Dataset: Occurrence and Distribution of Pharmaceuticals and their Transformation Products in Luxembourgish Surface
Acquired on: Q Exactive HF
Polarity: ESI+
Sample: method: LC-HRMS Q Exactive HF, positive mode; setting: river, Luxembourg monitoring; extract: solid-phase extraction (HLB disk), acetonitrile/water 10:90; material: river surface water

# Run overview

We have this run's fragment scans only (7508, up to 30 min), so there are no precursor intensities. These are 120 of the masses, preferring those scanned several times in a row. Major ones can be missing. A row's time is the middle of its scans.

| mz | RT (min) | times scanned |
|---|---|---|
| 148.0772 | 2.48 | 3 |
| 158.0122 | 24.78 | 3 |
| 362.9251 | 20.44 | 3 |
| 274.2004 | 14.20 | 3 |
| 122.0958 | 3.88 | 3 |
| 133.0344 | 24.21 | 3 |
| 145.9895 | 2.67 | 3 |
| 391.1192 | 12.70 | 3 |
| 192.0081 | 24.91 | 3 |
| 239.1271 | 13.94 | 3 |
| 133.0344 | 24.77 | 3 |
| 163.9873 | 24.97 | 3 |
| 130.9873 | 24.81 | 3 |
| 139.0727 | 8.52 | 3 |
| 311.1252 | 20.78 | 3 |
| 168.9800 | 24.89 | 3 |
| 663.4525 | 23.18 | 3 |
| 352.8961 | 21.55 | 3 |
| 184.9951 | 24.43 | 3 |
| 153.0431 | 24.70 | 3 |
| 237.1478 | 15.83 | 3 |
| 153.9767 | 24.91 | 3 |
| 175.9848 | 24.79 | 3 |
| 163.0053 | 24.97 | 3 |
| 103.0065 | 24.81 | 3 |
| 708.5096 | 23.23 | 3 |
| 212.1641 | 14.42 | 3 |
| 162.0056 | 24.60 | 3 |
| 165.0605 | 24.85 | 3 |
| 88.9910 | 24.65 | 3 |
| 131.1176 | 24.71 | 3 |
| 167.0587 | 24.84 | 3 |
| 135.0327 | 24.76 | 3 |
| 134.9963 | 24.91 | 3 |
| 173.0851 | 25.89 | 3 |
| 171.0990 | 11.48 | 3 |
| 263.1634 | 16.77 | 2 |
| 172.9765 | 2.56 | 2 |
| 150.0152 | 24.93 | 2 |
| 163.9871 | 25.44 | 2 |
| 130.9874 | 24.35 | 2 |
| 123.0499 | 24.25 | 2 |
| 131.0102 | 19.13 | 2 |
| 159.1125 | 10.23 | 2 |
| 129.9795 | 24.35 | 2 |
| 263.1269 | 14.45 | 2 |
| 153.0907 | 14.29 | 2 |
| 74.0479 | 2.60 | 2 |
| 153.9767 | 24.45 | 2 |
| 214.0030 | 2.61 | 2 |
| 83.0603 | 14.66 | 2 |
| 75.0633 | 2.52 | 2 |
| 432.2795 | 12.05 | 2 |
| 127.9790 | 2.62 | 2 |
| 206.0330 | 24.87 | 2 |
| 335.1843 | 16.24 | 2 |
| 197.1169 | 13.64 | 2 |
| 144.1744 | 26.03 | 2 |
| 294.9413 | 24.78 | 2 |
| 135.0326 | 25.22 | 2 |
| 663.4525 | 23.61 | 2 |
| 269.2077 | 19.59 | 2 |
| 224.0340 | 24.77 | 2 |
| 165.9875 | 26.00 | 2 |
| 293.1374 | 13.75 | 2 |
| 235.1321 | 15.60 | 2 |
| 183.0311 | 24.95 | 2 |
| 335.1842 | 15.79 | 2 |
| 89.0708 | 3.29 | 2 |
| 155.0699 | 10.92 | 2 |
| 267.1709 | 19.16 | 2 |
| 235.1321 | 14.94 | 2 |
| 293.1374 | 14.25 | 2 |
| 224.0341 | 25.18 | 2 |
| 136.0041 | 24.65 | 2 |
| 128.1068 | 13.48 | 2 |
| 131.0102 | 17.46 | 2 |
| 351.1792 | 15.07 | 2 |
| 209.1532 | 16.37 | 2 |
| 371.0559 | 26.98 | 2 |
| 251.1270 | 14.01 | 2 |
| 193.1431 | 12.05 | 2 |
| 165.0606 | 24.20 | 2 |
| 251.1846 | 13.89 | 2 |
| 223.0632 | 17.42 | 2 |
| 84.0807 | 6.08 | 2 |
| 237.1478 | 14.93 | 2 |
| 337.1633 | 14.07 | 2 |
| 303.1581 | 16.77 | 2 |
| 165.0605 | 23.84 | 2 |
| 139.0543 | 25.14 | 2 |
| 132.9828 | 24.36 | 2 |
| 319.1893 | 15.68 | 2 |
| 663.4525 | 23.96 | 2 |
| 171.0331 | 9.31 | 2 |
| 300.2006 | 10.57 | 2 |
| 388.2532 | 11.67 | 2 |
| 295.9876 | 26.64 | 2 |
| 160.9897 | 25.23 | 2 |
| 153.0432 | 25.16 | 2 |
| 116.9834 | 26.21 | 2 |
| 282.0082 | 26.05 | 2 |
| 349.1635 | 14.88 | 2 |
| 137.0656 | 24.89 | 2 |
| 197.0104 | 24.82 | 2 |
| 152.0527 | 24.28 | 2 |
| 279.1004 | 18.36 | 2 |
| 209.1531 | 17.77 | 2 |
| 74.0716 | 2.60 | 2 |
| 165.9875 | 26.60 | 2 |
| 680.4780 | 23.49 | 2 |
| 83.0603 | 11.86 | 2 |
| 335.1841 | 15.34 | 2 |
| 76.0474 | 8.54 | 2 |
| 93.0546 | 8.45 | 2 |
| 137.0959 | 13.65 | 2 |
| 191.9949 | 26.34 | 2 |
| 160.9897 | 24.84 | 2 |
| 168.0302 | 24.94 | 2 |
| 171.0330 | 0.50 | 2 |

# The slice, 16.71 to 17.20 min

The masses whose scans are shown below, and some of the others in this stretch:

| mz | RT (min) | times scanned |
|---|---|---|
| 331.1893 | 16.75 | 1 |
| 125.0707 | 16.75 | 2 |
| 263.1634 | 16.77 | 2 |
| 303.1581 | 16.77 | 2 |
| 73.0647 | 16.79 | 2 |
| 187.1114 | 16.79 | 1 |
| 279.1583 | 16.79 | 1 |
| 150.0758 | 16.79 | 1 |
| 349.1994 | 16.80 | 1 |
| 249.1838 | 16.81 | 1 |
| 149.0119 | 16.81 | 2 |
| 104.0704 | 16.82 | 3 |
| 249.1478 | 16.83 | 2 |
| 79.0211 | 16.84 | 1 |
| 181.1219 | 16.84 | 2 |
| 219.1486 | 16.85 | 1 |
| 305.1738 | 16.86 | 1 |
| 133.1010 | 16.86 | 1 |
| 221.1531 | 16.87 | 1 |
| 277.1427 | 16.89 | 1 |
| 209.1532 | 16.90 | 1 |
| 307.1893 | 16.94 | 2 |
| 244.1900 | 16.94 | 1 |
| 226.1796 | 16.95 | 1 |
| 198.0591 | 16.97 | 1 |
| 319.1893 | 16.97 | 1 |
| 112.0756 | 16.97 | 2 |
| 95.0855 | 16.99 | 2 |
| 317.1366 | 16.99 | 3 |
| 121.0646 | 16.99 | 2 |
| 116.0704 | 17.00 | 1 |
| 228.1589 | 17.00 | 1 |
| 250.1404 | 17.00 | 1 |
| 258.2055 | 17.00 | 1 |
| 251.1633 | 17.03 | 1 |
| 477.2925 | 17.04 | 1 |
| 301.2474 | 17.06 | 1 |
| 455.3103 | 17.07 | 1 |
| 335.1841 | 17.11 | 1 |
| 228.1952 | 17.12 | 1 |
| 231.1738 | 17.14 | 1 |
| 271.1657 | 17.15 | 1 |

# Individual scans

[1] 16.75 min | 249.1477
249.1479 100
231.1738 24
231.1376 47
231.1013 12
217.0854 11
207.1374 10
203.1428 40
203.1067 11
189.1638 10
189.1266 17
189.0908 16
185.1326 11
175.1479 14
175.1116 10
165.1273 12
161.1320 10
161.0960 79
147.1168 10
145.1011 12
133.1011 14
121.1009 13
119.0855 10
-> Ion C15H21O3+, likely [M+H]+ of C15H20O3; structure open. Estimated probability 0.94. Class: Prenol lipids.
Peak assignments: 249.1479 precursor | 231.1376 C15H19O2+ (loss of H2O) | 207.1374 C13H19O2+ (loss of C2H2O) | 203.1428 C14H19O+ (loss of CH2O2) | 203.1067 C13H15O2+ (loss of C2H6O) | 189.1266 C13H17O+ (loss of C2H4O2) | 189.0908 C12H13O2+ (loss of C3H8O) | 185.1326 C14H17+ (loss of CH2O2 + H2O) | 175.1479 C13H19+ (loss of C2H2O3) | 175.1116 C12H15O+ (loss of C3H6O2) | 165.1273 C11H17O+ (loss of C4H4O2) | 161.1320 C12H17+ (loss of C3H4O3) | 161.0960 C11H13O+ (loss of C4H8O2) | 147.1168 C11H15+ | 145.1011 C11H13+ | 133.1011 C10H13+ | 121.1009 C9H13+ | 119.0855 C9H11+

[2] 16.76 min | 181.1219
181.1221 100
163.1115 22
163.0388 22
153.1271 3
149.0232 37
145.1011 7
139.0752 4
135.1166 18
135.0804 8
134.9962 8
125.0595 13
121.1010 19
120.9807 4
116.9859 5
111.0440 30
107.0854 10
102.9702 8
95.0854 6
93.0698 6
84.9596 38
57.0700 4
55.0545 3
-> Ion C11H17O2+, likely [M+H]+ of C11H16O2; structure open. Estimated probability 0.75.
Chance of each structure for C11H16O2 [M+H]+: Dihydroactinidiolide, CC1(C)CCCC2(C)OC(=O)C=C12 23% | not listed 77%
Peak assignments: 181.1221 precursor | 163.1115 C11H15O+ (loss of H2O) | 153.1271 C10H17O+ (loss of CO) | 145.1011 C11H13+ (loss of 2 H2O) | 139.0752 C8H11O2+ (loss of C3H6) | 135.1166 C10H15+ (loss of CH2O2) | 135.0804 C9H11O+ (loss of C2H6O) | 125.0595 C7H9O2+ (loss of C4H8) | 121.1010 C9H13+ (loss of C2H4O2) | 111.0440 C6H7O2+ (loss of C5H10) | 107.0854 C8H11+ (loss of C3H6O2) | 95.0854 C7H11+ (loss of C4H6O2) | 93.0698 C7H9+ (loss of C4H8O2) | 57.0700 C4H9+ | 55.0545 C4H7+

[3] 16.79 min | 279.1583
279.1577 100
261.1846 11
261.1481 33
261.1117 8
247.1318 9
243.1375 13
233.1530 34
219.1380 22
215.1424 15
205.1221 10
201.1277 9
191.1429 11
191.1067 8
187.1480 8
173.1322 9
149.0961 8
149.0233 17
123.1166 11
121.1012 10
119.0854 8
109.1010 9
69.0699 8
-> Composition C16H23O4+; not identified further. Estimated probability 0.99.
Peak assignments: 279.1577 precursor | 261.1481 C16H21O3+ (loss of H2O) | 247.1318 C15H19O3+ (loss of CH4O) | 243.1375 C16H19O2+ (loss of 2 H2O) | 233.1530 C15H21O2+ (loss of CH2O2) | 219.1380 C14H19O2+ (loss of C2H4O2) | 215.1424 C15H19O+ (loss of CH2O2 + H2O) | 205.1221 C13H17O2+ (loss of C3H6O2) | 201.1277 C14H17O+ (loss of C2H6O3) | 191.1429 C13H19O+ (loss of C3H4O3) | 191.1067 C12H15O2+ (loss of C4H8O2) | 187.1480 C14H19+ (loss of C2H4O4) | 173.1322 C13H17+ | 149.0961 C10H13O+ | 149.0233 C8H5O3+ | 123.1166 C9H15+ | 121.1012 C9H13+ | 119.0854 C9H11+ | 109.1010 C8H13+ | 69.0699 C5H9+

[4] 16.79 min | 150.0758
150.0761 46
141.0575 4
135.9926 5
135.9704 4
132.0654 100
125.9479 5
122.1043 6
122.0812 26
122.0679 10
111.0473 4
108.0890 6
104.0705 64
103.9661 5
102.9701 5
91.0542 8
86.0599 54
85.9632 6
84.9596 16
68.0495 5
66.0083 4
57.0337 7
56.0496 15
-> Ion C5H12NO4+, likely [M+H]+ of C5H11NO4; structure open. Estimated probability 0.98.
Chance of each structure for C5H11NO4 [M+H]+: N-[1,3-dihydroxy-2-(hydroxymethyl)propan-2-yl]formamide, O=CNC(CO)(CO)CO 48% | N-(2,3,4-trihydroxybutyl)formamide, O=CNCC(O)C(O)CO 10% | not listed 42%
Peak assignments: 150.0761 precursor | 132.0654 C5H10NO3+ (loss of H2O) | 122.0812 C4H12NO3+ (loss of CO) | 104.0705 C4H10NO2+ (loss of CH2O2) | 86.0599 C4H8NO+ (loss of CH2O2 + H2O) | 68.0495 C4H6N+ | 57.0337 C3H5O+ (loss of C2H7NO3) | 56.0496 C3H6N+ (loss of C2H6O4)

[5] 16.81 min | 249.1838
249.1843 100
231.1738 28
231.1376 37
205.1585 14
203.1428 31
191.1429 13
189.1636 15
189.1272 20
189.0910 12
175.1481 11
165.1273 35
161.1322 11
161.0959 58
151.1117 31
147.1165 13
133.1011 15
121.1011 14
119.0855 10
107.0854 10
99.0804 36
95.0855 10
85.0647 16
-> Composition C16H25O2+; not identified further. Estimated probability 0.99.
Peak assignments: 249.1843 precursor | 231.1738 C16H23O+ (loss of H2O) | 205.1585 C14H21O+ (loss of C2H4O) | 203.1428 C14H19O+ (loss of C2H6O) | 191.1429 C13H19O+ (loss of C3H6O) | 189.1636 C14H21+ (loss of C2H4O2) | 189.1272 C13H17O+ (loss of C3H8O) | 175.1481 C13H19+ (loss of C3H6O2) | 165.1273 C11H17O+ (loss of C5H8O) | 161.1322 C12H17+ (loss of C4H8O2) | 161.0959 C11H13O+ (loss of C5H12O) | 151.1117 C10H15O+ (loss of C6H10O) | 147.1165 C11H15+ | 133.1011 C10H13+ | 121.1011 C9H13+ | 119.0855 C9H11+ | 107.0854 C8H11+ | 99.0804 C6H11O+ | 95.0855 C7H11+ | 85.0647 C5H9O+

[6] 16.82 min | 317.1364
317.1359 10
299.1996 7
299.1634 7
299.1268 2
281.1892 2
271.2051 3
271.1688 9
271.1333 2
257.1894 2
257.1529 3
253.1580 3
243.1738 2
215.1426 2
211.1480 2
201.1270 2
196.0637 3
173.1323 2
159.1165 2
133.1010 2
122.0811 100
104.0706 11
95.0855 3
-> Tentative composition C18H21O5+. Possibly formed in the source. Some main peaks are unassigned, so the spectrum may be mixed.

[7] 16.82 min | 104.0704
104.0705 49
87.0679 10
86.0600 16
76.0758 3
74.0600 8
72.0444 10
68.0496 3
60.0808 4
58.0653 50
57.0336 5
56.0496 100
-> Composition C4H10NO2+; not identified further. Possibly formed in the source. Estimated probability 1.00.
Peak assignments: 104.0705 precursor | 86.0600 C4H8NO+ (loss of H2O) | 74.0600 C3H8NO+ (loss of CH2O) | 72.0444 C3H6NO+ (loss of CH4O) | 58.0653 C3H8N+ (loss of CH2O2) | 57.0336 C3H5O+ (loss of CH5NO) | 56.0496 C3H6N+ (loss of CH4O2)

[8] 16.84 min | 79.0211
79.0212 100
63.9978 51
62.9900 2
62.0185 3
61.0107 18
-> Best structure, with high confidence: Dimethyl sulfoxide, C[S+](C)[O-] (C2H6OS, [M+H]+). Estimated probability 0.90.
Chance of each structure for C2H6OS [M+H]+: Dimethyl sulfoxide, C[S+](C)[O-] 90% | not listed 10%
Peak assignments: 79.0212 precursor | 62.9900 CH3OS+ (loss of CH4) | 61.0107 C2H5S+ (loss of H2O)

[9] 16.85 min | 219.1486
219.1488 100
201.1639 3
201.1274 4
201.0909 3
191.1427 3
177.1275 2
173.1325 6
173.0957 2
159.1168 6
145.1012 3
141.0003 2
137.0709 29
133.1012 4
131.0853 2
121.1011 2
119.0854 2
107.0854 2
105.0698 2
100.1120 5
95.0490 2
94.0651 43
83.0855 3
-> Likely 1-cyclohexyl-3-phenylurea, O=C(Nc1ccccc1)NC1CCCCC1 (C13H18N2O, [M+H]+). Estimated probability 0.77. Class: Benzene and substituted derivatives.
Chance of each structure for C13H18N2O [M+H]+: 1-cyclohexyl-3-phenylurea, O=C(Nc1ccccc1)NC1CCCCC1 77% | not listed 23%
Peak assignments: 219.1488 precursor | 177.1275 C12H17O+ (loss of CH2N2) | 173.0957 C12H13O+ (loss of CH6N2) | 159.1168 C12H15+ (loss of CH4N2O) | 145.1012 C11H13+ (loss of C2H6N2O) | 137.0709 C7H9N2O+ (loss of C6H10) | 133.1012 C10H13+ (loss of C3H6N2O) | 131.0853 C10H11+ (loss of C3H8N2O) | 121.1011 C9H13+ (loss of C4H6N2O) | 119.0854 C9H11+ | 107.0854 C8H11+ | 105.0698 C8H9+ | 100.1120 C6H14N+ | 95.0490 C6H7O+ | 94.0651 C6H8N+ | 83.0855 C6H11+

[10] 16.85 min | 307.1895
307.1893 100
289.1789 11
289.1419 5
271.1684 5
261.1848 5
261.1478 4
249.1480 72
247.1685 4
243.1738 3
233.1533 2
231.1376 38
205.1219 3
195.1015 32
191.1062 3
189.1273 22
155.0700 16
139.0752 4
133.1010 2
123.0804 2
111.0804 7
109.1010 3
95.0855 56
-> Composition C18H27O4+; not identified further. Estimated probability 0.93.
Peak assignments: 307.1893 precursor | 289.1789 C18H25O3+ (loss of H2O) | 271.1684 C18H23O2+ (loss of 2 H2O) | 261.1848 C17H25O2+ (loss of CH2O2) | 261.1478 C16H21O3+ (loss of C2H6O) | 249.1480 C15H21O3+ (loss of C3H6O) | 247.1685 C16H23O2+ (loss of C2H4O2) | 243.1738 C17H23O+ (loss of CH2O2 + H2O) | 231.1376 C15H19O2+ (loss of C3H8O2) | 205.1219 C13H17O2+ | 195.1015 C11H15O3+ | 189.1273 C13H17O+ | 155.0700 C8H11O3+ | 139.0752 C8H11O2+ | 111.0804 C7H11O+ | 95.0855 C7H11+

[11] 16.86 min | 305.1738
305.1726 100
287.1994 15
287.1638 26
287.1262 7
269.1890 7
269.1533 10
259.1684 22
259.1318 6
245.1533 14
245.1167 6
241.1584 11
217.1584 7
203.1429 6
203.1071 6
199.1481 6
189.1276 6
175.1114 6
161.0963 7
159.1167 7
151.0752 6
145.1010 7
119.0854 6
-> Mass differences fit H2O to 287.1638, CH2O2 to 259.1684, C2H4O2 to 245.1533, CH2O2 + H2O to 241.1584. Low-mass fragments fit 159.1167 C12H15+, 145.1010 C11H13+, 119.0854 C9H11+.

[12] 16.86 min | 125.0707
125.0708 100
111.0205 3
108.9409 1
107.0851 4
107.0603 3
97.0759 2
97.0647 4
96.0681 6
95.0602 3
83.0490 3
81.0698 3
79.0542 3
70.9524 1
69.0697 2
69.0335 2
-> Ion C6H9N2O+, likely [M+H]+ of C6H8N2O; structure open. Estimated probability 0.83.
Chance of each structure for C6H8N2O [M+H]+: Cn1cnc(CC=O)c1 23% | 2-(3-methylimidazol-4-yl)acetaldehyde, Cn1cncc1CC=O 7% | not listed 70%
Peak assignments: 125.0708 precursor | 107.0603 C6H7N2+ (loss of H2O) | 97.0759 C5H9N2+ (loss of CO) | 95.0602 C5H7N2+ (loss of CH2O) | 83.0490 C5H7O+ (loss of CH2N2) | 69.0697 C5H9+ (loss of CN2O) | 69.0335 C4H5O+ (loss of C2H4N2)

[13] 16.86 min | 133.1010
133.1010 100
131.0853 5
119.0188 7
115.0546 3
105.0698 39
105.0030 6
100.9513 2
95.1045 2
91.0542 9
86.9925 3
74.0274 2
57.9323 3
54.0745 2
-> Composition C10H13+; not identified further. This scan alone may not settle the call. Estimated probability 0.98.
Peak assignments: 133.1010 precursor | 105.0698 C8H9+ (loss of C2H4) | 91.0542 C7H7+ (loss of C3H6)

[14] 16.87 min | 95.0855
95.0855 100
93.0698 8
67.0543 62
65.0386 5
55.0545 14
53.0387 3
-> Composition C7H11+; not identified further. Estimated probability 1.00.
Peak assignments: 95.0855 precursor | 67.0543 C5H7+ (loss of C2H4) | 65.0386 C5H5+ (loss of C2H6) | 55.0545 C4H7+ (loss of C3H4) | 53.0387 C4H5+ (loss of C3H6)

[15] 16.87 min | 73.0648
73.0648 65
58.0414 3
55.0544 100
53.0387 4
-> Ion C4H9O+, likely [M+H]+ of C4H8O; structure open. Estimated probability 0.95. Class: Organooxygen compounds.
Chance of each structure for C4H8O [M+H]+: Butanone, CCC(C)=O 47% | 2-methylpropanal, CC(C)C=O 11% | not listed 42%
Peak assignments: 73.0648 precursor | 55.0544 C4H7+ (loss of H2O)

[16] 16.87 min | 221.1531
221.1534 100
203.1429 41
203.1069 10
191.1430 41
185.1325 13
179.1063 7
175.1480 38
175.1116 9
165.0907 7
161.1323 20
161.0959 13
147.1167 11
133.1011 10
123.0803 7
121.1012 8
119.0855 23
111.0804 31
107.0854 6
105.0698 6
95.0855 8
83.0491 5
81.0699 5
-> Composition C14H21O2+; not identified further. Estimated probability 1.00.
Peak assignments: 221.1534 precursor | 203.1429 C14H19O+ (loss of H2O) | 191.1430 C13H19O+ (loss of CH2O) | 185.1325 C14H17+ (loss of 2 H2O) | 179.1063 C11H15O2+ (loss of C3H6) | 175.1480 C13H19+ (loss of CH2O2) | 175.1116 C12H15O+ (loss of C2H6O) | 165.0907 C10H13O2+ (loss of C4H8) | 161.1323 C12H17+ (loss of C2H4O2) | 161.0959 C11H13O+ (loss of C3H8O) | 147.1167 C11H15+ (loss of C3H6O2) | 133.1011 C10H13+ (loss of C4H8O2) | 123.0803 C8H11O+ (loss of C6H10O) | 121.1012 C9H13+ | 119.0855 C9H11+ | 111.0804 C7H11O+ | 107.0854 C8H11+ | 105.0698 C8H9+ | 95.0855 C7H11+ | 83.0491 C5H7O+ | 81.0699 C6H9+

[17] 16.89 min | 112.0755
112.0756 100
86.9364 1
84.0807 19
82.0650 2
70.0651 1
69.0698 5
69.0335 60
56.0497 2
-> Composition C6H10NO+; not identified further. Estimated probability 1.00. Class: Pyrrolidines.
Peak assignments: 112.0756 precursor | 84.0807 C5H10N+ (loss of CO) | 69.0698 C5H9+ (loss of HNCO) | 69.0335 C4H5O+ (loss of C2H5N)

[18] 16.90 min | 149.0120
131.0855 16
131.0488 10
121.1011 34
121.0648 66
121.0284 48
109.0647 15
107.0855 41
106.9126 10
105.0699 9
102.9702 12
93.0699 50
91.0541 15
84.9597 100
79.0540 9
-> Mass differences fit C2H6O to 102.9702.

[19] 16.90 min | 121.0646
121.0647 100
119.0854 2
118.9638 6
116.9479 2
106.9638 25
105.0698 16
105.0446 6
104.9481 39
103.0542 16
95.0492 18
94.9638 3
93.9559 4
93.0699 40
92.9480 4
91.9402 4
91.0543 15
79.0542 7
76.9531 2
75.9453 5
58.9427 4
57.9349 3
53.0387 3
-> Composition C8H9O+; not identified further.

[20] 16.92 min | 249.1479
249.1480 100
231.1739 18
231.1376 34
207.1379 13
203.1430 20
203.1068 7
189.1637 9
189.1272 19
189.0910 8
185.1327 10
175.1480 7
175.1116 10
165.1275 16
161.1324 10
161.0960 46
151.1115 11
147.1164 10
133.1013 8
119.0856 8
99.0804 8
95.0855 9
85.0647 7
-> Composition C15H21O3+; not identified further. Estimated probability 1.00.
Peak assignments: 249.1480 precursor | 231.1376 C15H19O2+ (loss of H2O) | 207.1379 C13H19O2+ (loss of C2H2O) | 203.1430 C14H19O+ (loss of CH2O2) | 203.1068 C13H15O2+ (loss of C2H6O) | 189.1272 C13H17O+ (loss of C2H4O2) | 189.0910 C12H13O2+ (loss of C3H8O) | 185.1327 C14H17+ (loss of CH2O2 + H2O) | 175.1480 C13H19+ (loss of C2H2O3) | 175.1116 C12H15O+ (loss of C3H6O2) | 165.1275 C11H17O+ (loss of C4H4O2) | 161.1324 C12H17+ (loss of C3H4O3) | 161.0960 C11H13O+ (loss of C4H8O2) | 151.1115 C10H15O+ (loss of C5H6O2) | 147.1164 C11H15+ | 133.1013 C10H13+ | 119.0856 C9H11+ | 99.0804 C6H11O+ | 95.0855 C7H11+ | 85.0647 C5H9O+

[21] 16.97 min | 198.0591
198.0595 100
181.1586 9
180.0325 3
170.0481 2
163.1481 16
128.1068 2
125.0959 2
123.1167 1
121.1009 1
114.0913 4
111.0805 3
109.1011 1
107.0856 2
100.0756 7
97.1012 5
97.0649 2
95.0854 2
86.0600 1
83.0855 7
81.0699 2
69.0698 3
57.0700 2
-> Tentative composition C6H13FNO3S+. This spectrum alone may not be enough to confirm it.

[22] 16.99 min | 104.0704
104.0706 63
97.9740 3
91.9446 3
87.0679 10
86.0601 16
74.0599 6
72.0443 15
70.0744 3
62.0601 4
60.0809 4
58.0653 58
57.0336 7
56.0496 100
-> Composition C4H10NO2+; not identified further. Estimated probability 1.00.
Peak assignments: 104.0706 precursor | 86.0601 C4H8NO+ (loss of H2O) | 74.0599 C3H8NO+ (loss of CH2O) | 72.0443 C3H6NO+ (loss of CH4O) | 62.0601 C2H8NO+ (loss of C2H2O) | 58.0653 C3H8N+ (loss of CH2O2) | 57.0336 C3H5O+ (loss of CH5NO) | 56.0496 C3H6N+ (loss of CH4O2)

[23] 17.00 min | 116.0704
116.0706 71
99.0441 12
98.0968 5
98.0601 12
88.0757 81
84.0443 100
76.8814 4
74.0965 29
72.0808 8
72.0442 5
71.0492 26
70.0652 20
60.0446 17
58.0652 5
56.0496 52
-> Composition C5H10NO2+; not identified further. Estimated probability 1.00.
Peak assignments: 116.0706 precursor | 99.0441 C5H7O2+ (loss of NH3) | 98.0601 C5H8NO+ (loss of H2O) | 88.0757 C4H10NO+ (loss of CO) | 84.0443 C4H6NO+ (loss of CH4O) | 72.0808 C4H10N+ (loss of CO2) | 72.0442 C3H6NO+ (loss of C2H4O) | 71.0492 C4H7O+ (loss of CH3NO) | 70.0652 C4H8N+ (loss of CH2O2) | 60.0446 C2H6NO+ (loss of C3H4O) | 58.0652 C3H8N+ (loss of C2H2O2) | 56.0496 C3H6N+ (loss of C2H4O2)

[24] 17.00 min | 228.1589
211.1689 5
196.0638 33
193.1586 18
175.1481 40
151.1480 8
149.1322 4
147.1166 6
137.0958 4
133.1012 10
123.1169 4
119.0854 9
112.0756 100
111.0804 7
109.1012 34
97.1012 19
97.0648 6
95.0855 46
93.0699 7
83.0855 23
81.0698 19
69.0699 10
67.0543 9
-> Ion C12H22NO3+, likely [M+H]+ of C12H21NO3; structure open. Estimated probability 0.77.
Peak assignments: 151.1480 C11H19+ (loss of CH3NO3) | 149.1322 C11H17+ (loss of CH5NO3) | 147.1166 C11H15+ | 137.0958 C9H13O+ (loss of C3H9NO2) | 133.1012 C10H13+ | 123.1169 C9H15+ | 119.0854 C9H11+ | 112.0756 C6H10NO+ | 111.0804 C7H11O+ | 109.1012 C8H13+ | 97.1012 C7H13+ | 97.0648 C6H9O+ | 95.0855 C7H11+ | 93.0699 C7H9+ | 83.0855 C6H11+ | 81.0698 C6H9+ | 69.0699 C5H9+ | 67.0543 C5H7+

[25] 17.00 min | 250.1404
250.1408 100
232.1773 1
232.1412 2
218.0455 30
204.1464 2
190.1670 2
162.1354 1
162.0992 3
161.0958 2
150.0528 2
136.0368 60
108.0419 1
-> Appears at about the same time as scan 24, and together they fit one molecule, C12H21NO3, as [M+H]+ there and [M+Na]+ here. That would make the ion C12H21NNaO3+.
Peak assignments: 250.1408 precursor | 136.0368 C5H7NNaO2+

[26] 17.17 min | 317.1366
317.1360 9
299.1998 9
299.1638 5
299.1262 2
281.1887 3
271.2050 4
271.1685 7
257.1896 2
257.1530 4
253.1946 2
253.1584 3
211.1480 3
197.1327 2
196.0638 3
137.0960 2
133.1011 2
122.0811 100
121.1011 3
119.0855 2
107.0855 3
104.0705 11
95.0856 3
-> Tentative composition C18H21O5+. Possibly formed in the source. Some main peaks are unassigned, so the spectrum may be mixed.

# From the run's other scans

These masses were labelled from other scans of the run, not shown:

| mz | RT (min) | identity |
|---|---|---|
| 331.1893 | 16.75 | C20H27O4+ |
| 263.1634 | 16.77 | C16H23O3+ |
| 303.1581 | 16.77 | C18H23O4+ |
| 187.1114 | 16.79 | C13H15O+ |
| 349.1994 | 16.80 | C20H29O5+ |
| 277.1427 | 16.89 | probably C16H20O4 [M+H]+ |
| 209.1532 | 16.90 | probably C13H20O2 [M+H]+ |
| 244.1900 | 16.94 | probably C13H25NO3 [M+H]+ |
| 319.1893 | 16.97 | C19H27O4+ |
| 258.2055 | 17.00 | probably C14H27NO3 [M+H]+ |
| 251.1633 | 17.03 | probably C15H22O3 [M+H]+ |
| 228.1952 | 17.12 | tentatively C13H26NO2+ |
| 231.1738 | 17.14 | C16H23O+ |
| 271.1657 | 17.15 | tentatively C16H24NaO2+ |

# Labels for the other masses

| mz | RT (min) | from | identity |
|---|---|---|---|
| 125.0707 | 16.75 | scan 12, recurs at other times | probably C6H8N2O [M+H]+ (perhaps background, or a peak's tail) |
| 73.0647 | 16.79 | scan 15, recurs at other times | probably C4H8O [M+H]+ (perhaps background, or a peak's tail) |
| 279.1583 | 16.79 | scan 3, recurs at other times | C16H23O4+ (perhaps background, or a peak's tail) |
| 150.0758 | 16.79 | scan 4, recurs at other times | probably C5H11NO4 [M+H]+ (perhaps background, or a peak's tail) |
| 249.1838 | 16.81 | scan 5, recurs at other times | C16H25O2+ (perhaps background, or a peak's tail) |
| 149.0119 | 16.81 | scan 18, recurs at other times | unknown (perhaps background, or a peak's tail) |
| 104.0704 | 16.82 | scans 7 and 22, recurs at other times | C4H10NO2+ (perhaps background, or a peak's tail) |
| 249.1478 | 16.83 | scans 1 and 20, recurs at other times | probably C15H20O3 [M+H]+ (perhaps background, or a peak's tail) |
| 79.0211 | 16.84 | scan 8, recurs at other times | Dimethyl sulfoxide, C2H6OS [M+H]+, usually a lab contaminant (perhaps background, or a peak's tail) |
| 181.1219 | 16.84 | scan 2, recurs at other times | probably C11H16O2 [M+H]+ (perhaps background, or a peak's tail) |
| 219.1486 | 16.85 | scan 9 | likely 1-cyclohexyl-3-phenylurea, C13H18N2O [M+H]+ |
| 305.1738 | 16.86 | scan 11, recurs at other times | unknown (perhaps background, or a peak's tail) |
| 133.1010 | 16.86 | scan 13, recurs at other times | probably C10H13+ (perhaps background, or a peak's tail) |
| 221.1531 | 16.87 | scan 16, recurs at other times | C14H21O2+ (perhaps background, or a peak's tail) |
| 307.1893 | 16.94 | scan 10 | C18H27O4+ |
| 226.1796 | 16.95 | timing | probably [M+NH4]+ of the molecule that gives 209.1532 (C13H20O2) |
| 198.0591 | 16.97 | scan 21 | tentatively C6H13FNO3S+ |
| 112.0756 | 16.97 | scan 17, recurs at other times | C6H10NO+ (perhaps background, or a peak's tail) |
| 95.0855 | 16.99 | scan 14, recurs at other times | C7H11+ (perhaps background, or a peak's tail) |
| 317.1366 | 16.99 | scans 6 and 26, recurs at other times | tentatively C18H21O5+ (the spectrum may be mixed) (perhaps background, or a peak's tail) |
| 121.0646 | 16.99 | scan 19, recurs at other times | probably C8H9O+ (perhaps background, or a peak's tail) |
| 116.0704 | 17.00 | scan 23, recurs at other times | C5H10NO2+ (perhaps background, or a peak's tail) |
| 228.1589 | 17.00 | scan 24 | probably C12H21NO3 [M+H]+ |
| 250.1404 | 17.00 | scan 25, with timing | probably [M+Na]+ of the molecule that gives 228.1589 (C12H21NO3) |
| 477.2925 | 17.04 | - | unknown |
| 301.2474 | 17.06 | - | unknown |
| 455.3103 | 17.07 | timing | probably [2M+H]+ of the molecule that gives 228.1589 (C12H21NO3) |
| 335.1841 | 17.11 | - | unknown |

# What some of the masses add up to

- At 16.90 min, 2 masses probably come from one molecule, C13H20O2: 209.1532 [M+H]+ and 226.1796 [M+NH4]+.
- At 17.00 min, 3 masses probably come from one molecule, C12H21NO3: 228.1589 [M+H]+, 250.1404 [M+Na]+ and 455.3103 [2M+H]+.